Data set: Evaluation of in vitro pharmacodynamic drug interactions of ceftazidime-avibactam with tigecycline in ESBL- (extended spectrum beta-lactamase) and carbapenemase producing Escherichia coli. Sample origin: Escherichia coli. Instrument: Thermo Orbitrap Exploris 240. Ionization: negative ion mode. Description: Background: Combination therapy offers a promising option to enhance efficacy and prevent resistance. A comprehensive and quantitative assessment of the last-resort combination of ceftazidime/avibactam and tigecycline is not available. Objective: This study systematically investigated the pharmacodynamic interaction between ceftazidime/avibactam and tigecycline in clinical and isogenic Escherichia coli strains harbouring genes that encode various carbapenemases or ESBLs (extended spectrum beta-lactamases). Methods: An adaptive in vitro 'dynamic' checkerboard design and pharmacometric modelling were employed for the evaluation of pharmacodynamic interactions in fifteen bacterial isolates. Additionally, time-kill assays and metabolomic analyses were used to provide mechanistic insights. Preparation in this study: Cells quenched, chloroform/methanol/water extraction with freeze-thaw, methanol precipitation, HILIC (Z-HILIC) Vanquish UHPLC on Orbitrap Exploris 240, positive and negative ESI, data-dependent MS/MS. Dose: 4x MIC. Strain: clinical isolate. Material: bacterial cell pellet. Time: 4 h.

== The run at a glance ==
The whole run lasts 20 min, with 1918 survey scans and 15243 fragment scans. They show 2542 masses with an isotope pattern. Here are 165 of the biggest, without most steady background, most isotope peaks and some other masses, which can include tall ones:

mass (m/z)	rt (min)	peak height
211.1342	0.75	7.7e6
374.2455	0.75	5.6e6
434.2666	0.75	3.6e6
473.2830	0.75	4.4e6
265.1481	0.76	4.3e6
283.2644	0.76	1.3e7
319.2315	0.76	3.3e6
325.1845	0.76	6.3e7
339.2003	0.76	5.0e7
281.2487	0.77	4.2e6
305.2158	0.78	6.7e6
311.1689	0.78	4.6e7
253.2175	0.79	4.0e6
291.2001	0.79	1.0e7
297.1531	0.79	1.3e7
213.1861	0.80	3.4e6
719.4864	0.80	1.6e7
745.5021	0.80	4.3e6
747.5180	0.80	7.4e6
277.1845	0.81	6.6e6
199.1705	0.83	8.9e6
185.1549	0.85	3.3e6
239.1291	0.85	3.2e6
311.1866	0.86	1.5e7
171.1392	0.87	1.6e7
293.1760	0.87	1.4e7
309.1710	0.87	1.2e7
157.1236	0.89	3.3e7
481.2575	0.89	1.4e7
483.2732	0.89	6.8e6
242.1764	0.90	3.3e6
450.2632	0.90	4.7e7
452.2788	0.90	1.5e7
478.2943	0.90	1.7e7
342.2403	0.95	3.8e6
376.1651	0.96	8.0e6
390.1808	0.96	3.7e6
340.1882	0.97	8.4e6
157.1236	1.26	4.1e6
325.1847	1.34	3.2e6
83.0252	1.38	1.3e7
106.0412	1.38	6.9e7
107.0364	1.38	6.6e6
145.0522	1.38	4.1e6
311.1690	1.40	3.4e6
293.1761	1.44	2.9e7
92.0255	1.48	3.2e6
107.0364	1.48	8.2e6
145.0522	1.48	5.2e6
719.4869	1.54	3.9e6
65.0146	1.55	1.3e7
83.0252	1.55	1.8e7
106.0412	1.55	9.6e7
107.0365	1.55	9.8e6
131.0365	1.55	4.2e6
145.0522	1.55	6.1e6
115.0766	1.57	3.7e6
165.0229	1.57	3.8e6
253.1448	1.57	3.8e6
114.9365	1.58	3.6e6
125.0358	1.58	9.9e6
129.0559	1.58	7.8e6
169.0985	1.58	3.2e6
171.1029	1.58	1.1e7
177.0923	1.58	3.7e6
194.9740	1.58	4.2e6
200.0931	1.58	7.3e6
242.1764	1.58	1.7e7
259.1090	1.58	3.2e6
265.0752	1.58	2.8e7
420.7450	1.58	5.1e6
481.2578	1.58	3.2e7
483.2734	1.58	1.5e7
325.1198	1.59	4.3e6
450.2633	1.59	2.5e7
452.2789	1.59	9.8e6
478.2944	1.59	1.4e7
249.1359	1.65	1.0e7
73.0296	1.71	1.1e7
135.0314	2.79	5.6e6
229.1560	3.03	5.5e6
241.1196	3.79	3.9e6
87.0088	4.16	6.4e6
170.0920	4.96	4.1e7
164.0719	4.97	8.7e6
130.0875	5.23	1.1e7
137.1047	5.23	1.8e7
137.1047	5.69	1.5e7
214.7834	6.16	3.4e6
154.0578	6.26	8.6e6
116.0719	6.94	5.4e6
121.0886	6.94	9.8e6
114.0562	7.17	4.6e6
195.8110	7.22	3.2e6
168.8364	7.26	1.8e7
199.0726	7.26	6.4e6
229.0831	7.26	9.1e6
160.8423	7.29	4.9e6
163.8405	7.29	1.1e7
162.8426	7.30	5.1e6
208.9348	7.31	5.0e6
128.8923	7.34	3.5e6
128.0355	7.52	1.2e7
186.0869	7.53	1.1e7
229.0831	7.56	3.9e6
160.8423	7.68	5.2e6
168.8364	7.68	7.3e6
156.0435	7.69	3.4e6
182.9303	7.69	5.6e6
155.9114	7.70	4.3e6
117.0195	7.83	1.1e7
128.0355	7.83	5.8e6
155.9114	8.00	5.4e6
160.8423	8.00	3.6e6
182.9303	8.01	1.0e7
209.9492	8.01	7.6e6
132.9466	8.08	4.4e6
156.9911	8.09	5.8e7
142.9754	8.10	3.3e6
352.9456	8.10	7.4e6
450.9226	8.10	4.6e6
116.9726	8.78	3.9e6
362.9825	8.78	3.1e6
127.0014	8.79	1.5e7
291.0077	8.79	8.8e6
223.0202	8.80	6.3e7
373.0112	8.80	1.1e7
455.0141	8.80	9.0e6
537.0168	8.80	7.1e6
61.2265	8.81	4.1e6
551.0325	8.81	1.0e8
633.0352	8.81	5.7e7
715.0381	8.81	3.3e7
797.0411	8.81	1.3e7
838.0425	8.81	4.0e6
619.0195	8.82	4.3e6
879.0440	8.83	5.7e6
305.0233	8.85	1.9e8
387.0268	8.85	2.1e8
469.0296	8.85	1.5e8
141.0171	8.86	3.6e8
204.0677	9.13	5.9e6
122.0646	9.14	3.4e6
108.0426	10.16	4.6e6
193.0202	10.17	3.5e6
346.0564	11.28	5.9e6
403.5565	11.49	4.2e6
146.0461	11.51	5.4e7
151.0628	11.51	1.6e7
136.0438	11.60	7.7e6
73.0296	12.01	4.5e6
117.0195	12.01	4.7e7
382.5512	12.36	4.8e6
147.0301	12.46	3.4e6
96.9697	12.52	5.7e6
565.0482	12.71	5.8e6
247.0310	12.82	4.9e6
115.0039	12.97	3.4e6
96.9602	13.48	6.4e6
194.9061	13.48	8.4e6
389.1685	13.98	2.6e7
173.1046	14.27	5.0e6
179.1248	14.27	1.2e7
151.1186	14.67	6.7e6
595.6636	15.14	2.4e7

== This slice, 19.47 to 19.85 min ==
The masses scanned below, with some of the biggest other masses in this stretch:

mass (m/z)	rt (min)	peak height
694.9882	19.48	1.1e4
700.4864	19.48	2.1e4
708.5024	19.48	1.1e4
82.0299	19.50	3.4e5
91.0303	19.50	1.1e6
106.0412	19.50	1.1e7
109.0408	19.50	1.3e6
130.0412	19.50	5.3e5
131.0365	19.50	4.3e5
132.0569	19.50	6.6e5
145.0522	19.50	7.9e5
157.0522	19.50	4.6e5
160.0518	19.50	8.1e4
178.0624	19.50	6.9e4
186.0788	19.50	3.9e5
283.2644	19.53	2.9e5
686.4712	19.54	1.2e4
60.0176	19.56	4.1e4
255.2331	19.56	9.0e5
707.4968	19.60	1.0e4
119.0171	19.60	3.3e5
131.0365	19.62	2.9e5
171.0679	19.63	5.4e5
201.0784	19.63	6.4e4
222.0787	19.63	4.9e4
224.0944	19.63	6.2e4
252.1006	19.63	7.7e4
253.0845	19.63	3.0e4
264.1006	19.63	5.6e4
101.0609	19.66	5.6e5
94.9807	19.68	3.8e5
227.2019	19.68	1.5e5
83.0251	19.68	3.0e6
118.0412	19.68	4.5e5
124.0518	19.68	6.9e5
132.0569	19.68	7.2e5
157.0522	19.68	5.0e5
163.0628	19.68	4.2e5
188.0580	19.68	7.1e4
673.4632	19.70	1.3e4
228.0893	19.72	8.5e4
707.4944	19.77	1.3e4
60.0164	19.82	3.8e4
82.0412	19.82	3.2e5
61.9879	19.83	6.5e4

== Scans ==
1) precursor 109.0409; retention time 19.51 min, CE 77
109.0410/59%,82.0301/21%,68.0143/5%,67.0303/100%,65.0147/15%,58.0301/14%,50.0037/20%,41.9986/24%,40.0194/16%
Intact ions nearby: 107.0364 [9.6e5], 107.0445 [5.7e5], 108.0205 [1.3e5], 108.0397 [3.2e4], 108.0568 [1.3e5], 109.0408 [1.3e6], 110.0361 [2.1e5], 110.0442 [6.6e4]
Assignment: Assigned product ions: 82.0301 C4H4NO-, 67.0303 C3H3N2-, 65.0147 C3HN2-, 50.0037 C3N-, 41.9986 CNO-, 40.0194 C2H2N-. Likely formula C5H6N2O ([M-H]-, ion C5H5N2O-). Estimated probability 0.99.
Chance of each structure for C5H6N2O [M-H]-:
N-[(Z)-2-cyanoethenyl]acetamide, CC(=O)NC=CC#N (30%)
N-(1-cyanoethenyl)acetamide, C=C(C#N)NC(C)=O (8%)
other (62%)

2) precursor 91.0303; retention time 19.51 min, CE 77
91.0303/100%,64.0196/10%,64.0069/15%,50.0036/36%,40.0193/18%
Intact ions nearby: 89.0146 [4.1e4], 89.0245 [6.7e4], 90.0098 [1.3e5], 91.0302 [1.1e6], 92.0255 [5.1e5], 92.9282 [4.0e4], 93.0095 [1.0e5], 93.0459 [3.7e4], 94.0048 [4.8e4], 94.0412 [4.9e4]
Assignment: Assigned product ions: 64.0196 C4H2N-, 50.0036 C3N-. Ion formula C5H3N2-; adduct and structure open. Estimated probability 1.00.

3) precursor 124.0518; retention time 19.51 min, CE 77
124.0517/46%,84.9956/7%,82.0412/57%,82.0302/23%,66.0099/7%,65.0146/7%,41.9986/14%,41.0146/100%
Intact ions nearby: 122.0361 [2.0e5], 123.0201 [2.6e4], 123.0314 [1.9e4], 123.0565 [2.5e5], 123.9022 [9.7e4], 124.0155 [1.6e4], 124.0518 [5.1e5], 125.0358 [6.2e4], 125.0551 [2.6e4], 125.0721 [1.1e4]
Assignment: Ion formula C5H6N3O-; adduct and structure open. Estimated probability 1.00.

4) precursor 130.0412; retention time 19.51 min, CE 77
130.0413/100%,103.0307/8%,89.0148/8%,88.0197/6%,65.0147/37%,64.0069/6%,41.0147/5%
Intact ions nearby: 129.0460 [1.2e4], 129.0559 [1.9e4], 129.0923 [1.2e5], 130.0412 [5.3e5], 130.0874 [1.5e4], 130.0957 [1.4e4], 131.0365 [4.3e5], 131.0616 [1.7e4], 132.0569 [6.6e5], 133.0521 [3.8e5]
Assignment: Ion formula C7H4N3-; adduct and structure open. Estimated probability 1.00.

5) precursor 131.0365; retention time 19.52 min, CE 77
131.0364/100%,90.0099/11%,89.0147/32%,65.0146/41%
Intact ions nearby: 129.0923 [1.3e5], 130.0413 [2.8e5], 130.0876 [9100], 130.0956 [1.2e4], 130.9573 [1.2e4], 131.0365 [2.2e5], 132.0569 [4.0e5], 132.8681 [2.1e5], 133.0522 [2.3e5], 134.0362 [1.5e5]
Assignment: Fragments: 90.0099 C4N3-, 65.0146 C3HN2-. Ion formula C6H3N4-; adduct and structure open. Estimated probability 1.00. Class: Organonitrogen compounds.

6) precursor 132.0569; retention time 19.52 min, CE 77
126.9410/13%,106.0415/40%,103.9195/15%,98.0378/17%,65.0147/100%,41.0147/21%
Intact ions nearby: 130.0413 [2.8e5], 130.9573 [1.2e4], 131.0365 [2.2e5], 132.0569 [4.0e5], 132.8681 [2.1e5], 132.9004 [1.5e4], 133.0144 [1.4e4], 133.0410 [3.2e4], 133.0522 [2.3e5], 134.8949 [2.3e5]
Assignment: Assigned product ions: 106.0415 C5H4N3-, 65.0147 C3HN2-. Ion formula C7H6N3-; adduct and structure open. Estimated probability 0.98.

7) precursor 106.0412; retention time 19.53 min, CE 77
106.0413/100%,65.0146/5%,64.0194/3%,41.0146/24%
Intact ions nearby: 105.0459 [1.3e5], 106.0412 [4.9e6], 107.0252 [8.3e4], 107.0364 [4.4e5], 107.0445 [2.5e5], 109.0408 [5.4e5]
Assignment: Likely formula C5H5N3 ([M-H]-, ion C5H4N3-). Estimated probability 0.90.

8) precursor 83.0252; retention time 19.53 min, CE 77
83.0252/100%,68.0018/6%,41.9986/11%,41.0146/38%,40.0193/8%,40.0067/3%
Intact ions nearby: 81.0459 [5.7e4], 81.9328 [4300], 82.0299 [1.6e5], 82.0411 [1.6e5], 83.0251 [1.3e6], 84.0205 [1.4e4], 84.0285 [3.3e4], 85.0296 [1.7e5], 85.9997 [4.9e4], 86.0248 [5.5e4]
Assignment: Assigned product ions: 41.9986 CNO-, 40.0193 C2H2N-. Ion formula C3H3N2O-; adduct and structure open. Estimated probability 1.00.

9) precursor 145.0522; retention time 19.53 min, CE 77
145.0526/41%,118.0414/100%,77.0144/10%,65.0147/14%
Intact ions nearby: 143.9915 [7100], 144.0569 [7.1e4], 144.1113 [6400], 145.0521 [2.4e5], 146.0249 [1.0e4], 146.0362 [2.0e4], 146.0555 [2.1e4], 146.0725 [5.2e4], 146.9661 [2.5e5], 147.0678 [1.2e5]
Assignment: Assigned ions: 118.0414 C6H4N3-, 77.0144 C4HN2-, 65.0147 C3HN2-. Likely formula C7H6N4 ([M-H]-, ion C7H5N4-). Estimated probability 0.99.

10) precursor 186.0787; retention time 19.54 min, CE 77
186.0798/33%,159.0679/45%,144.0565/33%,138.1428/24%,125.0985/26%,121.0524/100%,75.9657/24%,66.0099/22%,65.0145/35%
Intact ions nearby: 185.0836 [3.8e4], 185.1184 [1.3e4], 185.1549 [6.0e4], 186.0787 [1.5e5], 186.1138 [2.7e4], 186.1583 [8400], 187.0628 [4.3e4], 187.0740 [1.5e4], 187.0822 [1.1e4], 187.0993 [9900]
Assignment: Likely formula C9H9N5 ([M-H]-, ion C9H8N5-). Estimated probability 0.93.

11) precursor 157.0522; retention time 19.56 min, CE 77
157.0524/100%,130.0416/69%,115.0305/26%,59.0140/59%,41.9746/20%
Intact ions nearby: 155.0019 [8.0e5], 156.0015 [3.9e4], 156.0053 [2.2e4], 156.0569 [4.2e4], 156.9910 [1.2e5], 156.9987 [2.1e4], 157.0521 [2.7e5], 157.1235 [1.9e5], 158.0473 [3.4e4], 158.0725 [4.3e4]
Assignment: Likely formula C8H6N4 ([M-H]-, ion C8H5N4-). Estimated probability 0.90.
Chance of each structure for C8H6N4 [M-H]-:
[3-(cyanoamino)phenyl]cyanamide, N#CNc1cccc(NC#N)c1 (6%)
[2-(cyanoamino)phenyl]cyanamide, N#CNc1ccccc1NC#N (6%)
quinoxaline-2,3-diimine, N=C1N=c2ccccc2=NC1=N (5%)
[4-(cyanoamino)phenyl]cyanamide, N#CNc1ccc(NC#N)cc1 (4%)
other (79%)

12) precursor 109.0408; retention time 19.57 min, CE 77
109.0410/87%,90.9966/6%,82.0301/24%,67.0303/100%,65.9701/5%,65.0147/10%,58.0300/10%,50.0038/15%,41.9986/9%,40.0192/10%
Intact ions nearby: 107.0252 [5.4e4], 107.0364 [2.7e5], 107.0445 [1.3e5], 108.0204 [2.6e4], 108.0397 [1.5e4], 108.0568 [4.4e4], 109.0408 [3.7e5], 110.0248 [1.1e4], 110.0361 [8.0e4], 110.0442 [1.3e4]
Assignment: Assigned ions: 82.0301 C4H4NO-, 67.0303 C3H3N2-, 65.0147 C3HN2-, 50.0038 C3N-, 41.9986 CNO-, 40.0192 C2H2N-. Likely formula C5H6N2O ([M-H]-, ion C5H5N2O-). Estimated probability 0.99.
Chance of each structure for C5H6N2O [M-H]-:
N-[(Z)-2-cyanoethenyl]acetamide, CC(=O)NC=CC#N (30%)
N-(1-cyanoethenyl)acetamide, C=C(C#N)NC(C)=O (8%)
other (62%)

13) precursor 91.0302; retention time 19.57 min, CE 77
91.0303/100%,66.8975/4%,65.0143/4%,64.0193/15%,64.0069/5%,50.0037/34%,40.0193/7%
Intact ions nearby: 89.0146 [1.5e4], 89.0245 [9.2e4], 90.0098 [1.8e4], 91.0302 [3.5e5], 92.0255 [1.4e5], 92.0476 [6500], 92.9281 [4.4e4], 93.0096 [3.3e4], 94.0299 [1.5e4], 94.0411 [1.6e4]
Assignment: Ion formula C5H3N2-; adduct and structure open. Estimated probability 1.00.

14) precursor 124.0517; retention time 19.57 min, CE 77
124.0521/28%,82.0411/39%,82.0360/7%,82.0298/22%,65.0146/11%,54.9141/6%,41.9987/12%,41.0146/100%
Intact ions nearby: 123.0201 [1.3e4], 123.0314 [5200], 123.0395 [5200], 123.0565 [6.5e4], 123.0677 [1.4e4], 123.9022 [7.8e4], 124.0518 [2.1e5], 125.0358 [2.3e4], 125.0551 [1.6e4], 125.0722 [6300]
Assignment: Ion formula C5H6N3O-; adduct and structure open. Estimated probability 1.00.

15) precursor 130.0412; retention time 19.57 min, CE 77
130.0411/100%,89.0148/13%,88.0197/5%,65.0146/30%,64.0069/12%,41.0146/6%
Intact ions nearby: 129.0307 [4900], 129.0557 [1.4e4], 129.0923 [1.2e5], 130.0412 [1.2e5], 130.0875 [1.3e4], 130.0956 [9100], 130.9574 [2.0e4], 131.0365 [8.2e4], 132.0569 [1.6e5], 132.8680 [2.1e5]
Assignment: Ion formula C7H4N3-; adduct and structure open. Estimated probability 1.00.

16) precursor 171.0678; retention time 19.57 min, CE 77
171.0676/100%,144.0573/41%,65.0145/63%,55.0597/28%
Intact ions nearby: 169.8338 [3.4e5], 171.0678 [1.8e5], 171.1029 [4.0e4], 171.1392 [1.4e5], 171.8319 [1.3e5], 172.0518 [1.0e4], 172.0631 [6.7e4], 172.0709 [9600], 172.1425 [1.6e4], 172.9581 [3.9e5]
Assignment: Likely formula C9H8N4 ([M-H]-, ion C9H7N4-). Estimated probability 0.90.

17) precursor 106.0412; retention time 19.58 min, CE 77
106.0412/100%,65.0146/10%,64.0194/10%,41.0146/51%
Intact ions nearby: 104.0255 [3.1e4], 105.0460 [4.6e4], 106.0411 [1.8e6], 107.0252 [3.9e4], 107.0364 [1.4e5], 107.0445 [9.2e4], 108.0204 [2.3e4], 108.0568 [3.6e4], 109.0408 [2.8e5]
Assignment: Fragment formulas: 65.0146 C3HN2-, 64.0194 C4H2N-. Likely formula C5H5N3 ([M-H]-, ion C5H4N3-). Estimated probability 0.90.

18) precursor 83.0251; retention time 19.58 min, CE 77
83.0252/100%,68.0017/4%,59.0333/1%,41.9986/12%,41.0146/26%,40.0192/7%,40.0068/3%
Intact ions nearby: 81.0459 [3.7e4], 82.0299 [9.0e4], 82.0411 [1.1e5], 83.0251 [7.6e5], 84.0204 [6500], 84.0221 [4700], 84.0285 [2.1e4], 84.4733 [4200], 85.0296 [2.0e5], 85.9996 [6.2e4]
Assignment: Ion formula C3H3N2O-; adduct and structure open. Estimated probability 1.00.

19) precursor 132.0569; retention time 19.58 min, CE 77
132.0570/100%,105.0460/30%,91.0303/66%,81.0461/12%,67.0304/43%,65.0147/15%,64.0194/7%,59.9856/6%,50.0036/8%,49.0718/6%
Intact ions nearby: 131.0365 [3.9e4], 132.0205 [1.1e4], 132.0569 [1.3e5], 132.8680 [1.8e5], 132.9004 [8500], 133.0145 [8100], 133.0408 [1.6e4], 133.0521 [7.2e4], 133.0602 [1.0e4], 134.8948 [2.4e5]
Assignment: Fragments: 105.0460 C6H5N2-, 91.0303 C5H3N2-, 67.0304 C3H3N2-, 65.0147 C3HN2-, 64.0194 C4H2N-, 50.0036 C3N-. Ion formula C7H6N3-; adduct and structure open. Estimated probability 1.00.

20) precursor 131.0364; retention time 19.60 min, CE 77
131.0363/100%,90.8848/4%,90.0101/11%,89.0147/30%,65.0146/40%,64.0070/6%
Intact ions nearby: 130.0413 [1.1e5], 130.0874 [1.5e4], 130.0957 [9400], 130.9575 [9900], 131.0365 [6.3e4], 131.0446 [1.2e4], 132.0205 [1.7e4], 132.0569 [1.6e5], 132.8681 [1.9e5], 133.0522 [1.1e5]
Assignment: Ion formula C6H3N4-; adduct and structure open. Estimated probability 1.00. Class: Organonitrogen compounds.

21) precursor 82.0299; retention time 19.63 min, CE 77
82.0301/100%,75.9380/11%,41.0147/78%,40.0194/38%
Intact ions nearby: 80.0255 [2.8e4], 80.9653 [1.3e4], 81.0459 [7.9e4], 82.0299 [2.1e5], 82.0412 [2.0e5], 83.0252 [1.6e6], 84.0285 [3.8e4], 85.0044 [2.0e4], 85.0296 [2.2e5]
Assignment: Mass differences fit C2H2O to 40.0194. Tentative composition C4H4NO-.

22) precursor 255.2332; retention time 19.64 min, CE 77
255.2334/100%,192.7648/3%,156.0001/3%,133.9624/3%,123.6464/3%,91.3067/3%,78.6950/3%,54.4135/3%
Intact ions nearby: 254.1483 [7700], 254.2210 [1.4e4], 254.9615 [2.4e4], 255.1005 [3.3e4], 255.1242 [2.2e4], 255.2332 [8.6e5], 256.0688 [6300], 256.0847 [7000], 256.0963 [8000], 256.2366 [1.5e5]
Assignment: Ion formula C16H31O2-; adduct and structure open. A better scan would help confirm this.

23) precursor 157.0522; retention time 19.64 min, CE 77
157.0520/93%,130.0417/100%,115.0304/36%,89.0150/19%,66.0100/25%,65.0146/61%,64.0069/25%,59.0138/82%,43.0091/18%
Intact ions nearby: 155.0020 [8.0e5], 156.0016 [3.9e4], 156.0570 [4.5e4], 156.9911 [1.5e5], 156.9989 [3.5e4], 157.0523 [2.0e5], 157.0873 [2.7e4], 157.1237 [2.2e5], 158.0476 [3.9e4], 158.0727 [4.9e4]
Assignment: Assigned ions: 130.0417 C7H4N3-, 65.0146 C3HN2-. Likely formula C8H6N4 ([M-H]-, ion C8H5N4-). Estimated probability 0.91.
Chance of each structure for C8H6N4 [M-H]-:
[3-(cyanoamino)phenyl]cyanamide, N#CNc1cccc(NC#N)c1 (6%)
[2-(cyanoamino)phenyl]cyanamide, N#CNc1ccccc1NC#N (6%)
quinoxaline-2,3-diimine, N=C1N=c2ccccc2=NC1=N (5%)
[4-(cyanoamino)phenyl]cyanamide, N#CNc1ccc(NC#N)cc1 (4%)
other (79%)

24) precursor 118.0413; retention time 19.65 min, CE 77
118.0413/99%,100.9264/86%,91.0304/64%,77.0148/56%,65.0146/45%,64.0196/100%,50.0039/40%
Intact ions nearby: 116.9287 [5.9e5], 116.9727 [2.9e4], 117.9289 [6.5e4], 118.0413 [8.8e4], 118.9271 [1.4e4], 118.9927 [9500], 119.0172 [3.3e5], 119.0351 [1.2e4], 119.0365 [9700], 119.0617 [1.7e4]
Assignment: Likely formula C6H5N3 ([M-H]-, ion C6H4N3-). Estimated probability 0.98.
Chance of each structure for C6H5N3 [M-H]-:
5H-pyrrolo[2,3-b]pyrazine, c1cnc2[nH]ccc2n1 (7%)
propane-1,1,3-tricarbonitrile, N#CCCC(C#N)C#N (5%)
Pyrazolopyrimidine, c1cnc2ccnn2c1 (3%)
other (85%)

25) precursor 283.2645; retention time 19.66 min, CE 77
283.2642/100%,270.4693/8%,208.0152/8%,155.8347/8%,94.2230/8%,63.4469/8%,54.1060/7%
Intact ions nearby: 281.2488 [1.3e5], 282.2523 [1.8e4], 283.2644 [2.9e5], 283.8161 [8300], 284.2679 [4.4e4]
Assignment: Ion formula C18H35O2-; adduct and structure open. A better scan would help confirm this.

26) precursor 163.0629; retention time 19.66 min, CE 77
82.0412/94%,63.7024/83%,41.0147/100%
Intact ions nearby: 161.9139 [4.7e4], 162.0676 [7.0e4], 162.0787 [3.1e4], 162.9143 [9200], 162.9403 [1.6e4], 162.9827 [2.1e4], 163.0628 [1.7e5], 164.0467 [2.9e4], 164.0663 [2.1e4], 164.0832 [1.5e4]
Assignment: Likely formula C7H8N4O ([M-H]-, ion C7H7N4O-). A better scan would help confirm this. Estimated probability 0.92.
Chance of each structure for C7H8N4O [M-H]-:
CC(=O)Nc1ccnn1CC#N (in silico) (13%)
N-[1-(cyanomethyl)pyrazol-3-yl]acetamide, CC(=O)Nc1ccn(CC#N)n1 (9%)
other (78%)

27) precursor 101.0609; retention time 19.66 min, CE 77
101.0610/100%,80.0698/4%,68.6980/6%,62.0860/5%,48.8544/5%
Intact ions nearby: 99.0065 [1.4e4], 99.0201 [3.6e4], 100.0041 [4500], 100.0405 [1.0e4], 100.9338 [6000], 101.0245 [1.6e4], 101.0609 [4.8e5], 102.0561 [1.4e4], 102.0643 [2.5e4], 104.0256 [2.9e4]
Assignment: Ion formula C5H9O2-; adduct and structure open. A better scan would help confirm this.

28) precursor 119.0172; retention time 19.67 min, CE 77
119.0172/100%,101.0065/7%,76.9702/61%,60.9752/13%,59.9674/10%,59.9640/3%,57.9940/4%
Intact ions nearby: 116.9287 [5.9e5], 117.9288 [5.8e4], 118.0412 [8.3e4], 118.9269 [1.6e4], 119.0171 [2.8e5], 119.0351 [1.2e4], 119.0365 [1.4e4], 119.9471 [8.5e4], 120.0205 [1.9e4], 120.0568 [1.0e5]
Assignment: Assigned product ions: 101.0065 C4H5OS-, 76.9702 CHO2S-, 60.9752 CHOS-. Tentative composition C4H7O2S-. Estimated probability 0.51. Class: Sulfonyls.

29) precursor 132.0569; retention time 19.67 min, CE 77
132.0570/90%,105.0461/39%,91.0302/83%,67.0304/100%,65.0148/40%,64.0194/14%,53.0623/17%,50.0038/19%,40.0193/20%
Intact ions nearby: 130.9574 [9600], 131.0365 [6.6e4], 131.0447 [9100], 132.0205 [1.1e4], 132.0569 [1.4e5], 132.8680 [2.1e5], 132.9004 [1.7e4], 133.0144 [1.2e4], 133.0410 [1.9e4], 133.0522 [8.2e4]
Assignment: Ion formula C7H6N3-; adduct and structure open. Estimated probability 1.00.

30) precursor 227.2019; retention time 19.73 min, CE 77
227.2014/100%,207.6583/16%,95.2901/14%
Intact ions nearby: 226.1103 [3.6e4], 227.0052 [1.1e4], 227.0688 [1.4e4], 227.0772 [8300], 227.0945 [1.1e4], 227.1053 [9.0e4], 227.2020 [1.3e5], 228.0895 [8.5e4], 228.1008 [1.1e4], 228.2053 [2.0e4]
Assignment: Ion formula C14H27O2-; adduct and structure open. A better scan would help confirm this. The spectrum may be mixed.

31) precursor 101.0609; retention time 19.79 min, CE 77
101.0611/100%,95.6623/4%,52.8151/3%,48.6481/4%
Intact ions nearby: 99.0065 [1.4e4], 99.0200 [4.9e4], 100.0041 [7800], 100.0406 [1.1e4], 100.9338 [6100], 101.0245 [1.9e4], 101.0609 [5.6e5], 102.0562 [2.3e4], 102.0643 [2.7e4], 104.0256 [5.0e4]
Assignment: Ion formula C5H9O2-; adduct and structure open. A better scan would help confirm this.

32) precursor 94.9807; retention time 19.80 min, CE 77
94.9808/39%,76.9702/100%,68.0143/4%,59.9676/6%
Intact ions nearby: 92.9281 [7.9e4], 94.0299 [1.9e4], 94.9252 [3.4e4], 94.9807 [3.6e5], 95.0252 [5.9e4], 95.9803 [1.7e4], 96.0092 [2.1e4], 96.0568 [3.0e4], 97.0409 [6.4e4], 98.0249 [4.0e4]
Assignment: Mass differences fit H2O to 76.9702. Ion formula CH3O3S-; adduct and structure open. A better scan would help confirm this. Estimated probability 0.95.
Chance of each structure for CH4O3S [M-H]-:
Methanesulfonic acid, CS(=O)(=O)O (23%)
C=S(=O)(O)O (5%)
hydroxymethanesulfinic acid, O=S(O)CO (3%)
other (69%)

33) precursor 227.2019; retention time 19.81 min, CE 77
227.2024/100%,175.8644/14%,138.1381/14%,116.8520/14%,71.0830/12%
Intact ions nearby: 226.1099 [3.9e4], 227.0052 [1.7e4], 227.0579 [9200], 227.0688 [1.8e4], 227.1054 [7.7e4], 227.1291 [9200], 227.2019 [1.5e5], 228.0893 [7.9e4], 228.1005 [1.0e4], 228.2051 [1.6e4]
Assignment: Ion formula C14H27O2-; adduct and structure open.

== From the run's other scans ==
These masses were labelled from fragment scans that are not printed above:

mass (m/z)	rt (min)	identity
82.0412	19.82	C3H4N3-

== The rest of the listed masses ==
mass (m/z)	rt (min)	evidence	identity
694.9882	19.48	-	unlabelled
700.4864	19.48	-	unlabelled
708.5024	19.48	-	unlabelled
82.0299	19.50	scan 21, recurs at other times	tentatively C4H4NO- (perhaps background, or a peak's tail)
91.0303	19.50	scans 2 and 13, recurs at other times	C5H3N2- (perhaps background, or a peak's tail)
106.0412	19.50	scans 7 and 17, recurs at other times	probably C5H5N3 [M-H]- (perhaps background, or a peak's tail)
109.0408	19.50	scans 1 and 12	probably C5H6N2O [M-H]-
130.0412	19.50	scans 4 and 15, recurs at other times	C7H4N3- (perhaps background, or a peak's tail)
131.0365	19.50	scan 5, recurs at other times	C6H3N4- (perhaps background, or a peak's tail)
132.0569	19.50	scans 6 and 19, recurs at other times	C7H6N3- (perhaps background, or a peak's tail)
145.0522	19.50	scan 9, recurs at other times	probably C7H6N4 [M-H]- (perhaps background, or a peak's tail)
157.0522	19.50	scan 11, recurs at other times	probably C8H6N4 [M-H]- (perhaps background, or a peak's tail)
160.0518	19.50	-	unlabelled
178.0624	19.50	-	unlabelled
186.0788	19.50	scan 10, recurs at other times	probably C9H9N5 [M-H]- (perhaps background, or a peak's tail)
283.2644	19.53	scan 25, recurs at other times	probably C18H35O2- (perhaps background, or a peak's tail)
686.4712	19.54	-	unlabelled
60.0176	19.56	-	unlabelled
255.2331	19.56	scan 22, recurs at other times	probably C16H31O2- (perhaps background, or a peak's tail)
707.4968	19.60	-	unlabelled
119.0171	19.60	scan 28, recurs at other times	tentatively C4H7O2S- (perhaps background, or a peak's tail)
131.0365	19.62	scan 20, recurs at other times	C6H3N4- (perhaps background, or a peak's tail)
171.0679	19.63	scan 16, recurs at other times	probably C9H8N4 [M-H]- (perhaps background, or a peak's tail)
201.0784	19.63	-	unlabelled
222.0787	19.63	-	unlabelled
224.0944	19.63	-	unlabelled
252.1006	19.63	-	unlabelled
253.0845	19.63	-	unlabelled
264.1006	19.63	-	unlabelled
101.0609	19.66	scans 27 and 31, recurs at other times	probably C5H9O2- (perhaps background, or a peak's tail)
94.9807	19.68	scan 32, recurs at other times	probably CH3O3S- (perhaps background, or a peak's tail)
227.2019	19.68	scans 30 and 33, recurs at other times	probably C14H27O2- (the spectrum may be mixed) (perhaps background, or a peak's tail)
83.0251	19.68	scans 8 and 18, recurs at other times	C3H3N2O- (perhaps background, or a peak's tail)
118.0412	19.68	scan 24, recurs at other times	probably C6H5N3 [M-H]- (perhaps background, or a peak's tail)
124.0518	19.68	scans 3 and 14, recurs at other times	C5H6N3O- (perhaps background, or a peak's tail)
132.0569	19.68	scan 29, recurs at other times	C7H6N3- (perhaps background, or a peak's tail)
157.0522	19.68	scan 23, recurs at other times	probably C8H6N4 [M-H]- (perhaps background, or a peak's tail)
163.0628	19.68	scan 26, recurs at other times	probably C7H8N4O [M-H]- (perhaps background, or a peak's tail)
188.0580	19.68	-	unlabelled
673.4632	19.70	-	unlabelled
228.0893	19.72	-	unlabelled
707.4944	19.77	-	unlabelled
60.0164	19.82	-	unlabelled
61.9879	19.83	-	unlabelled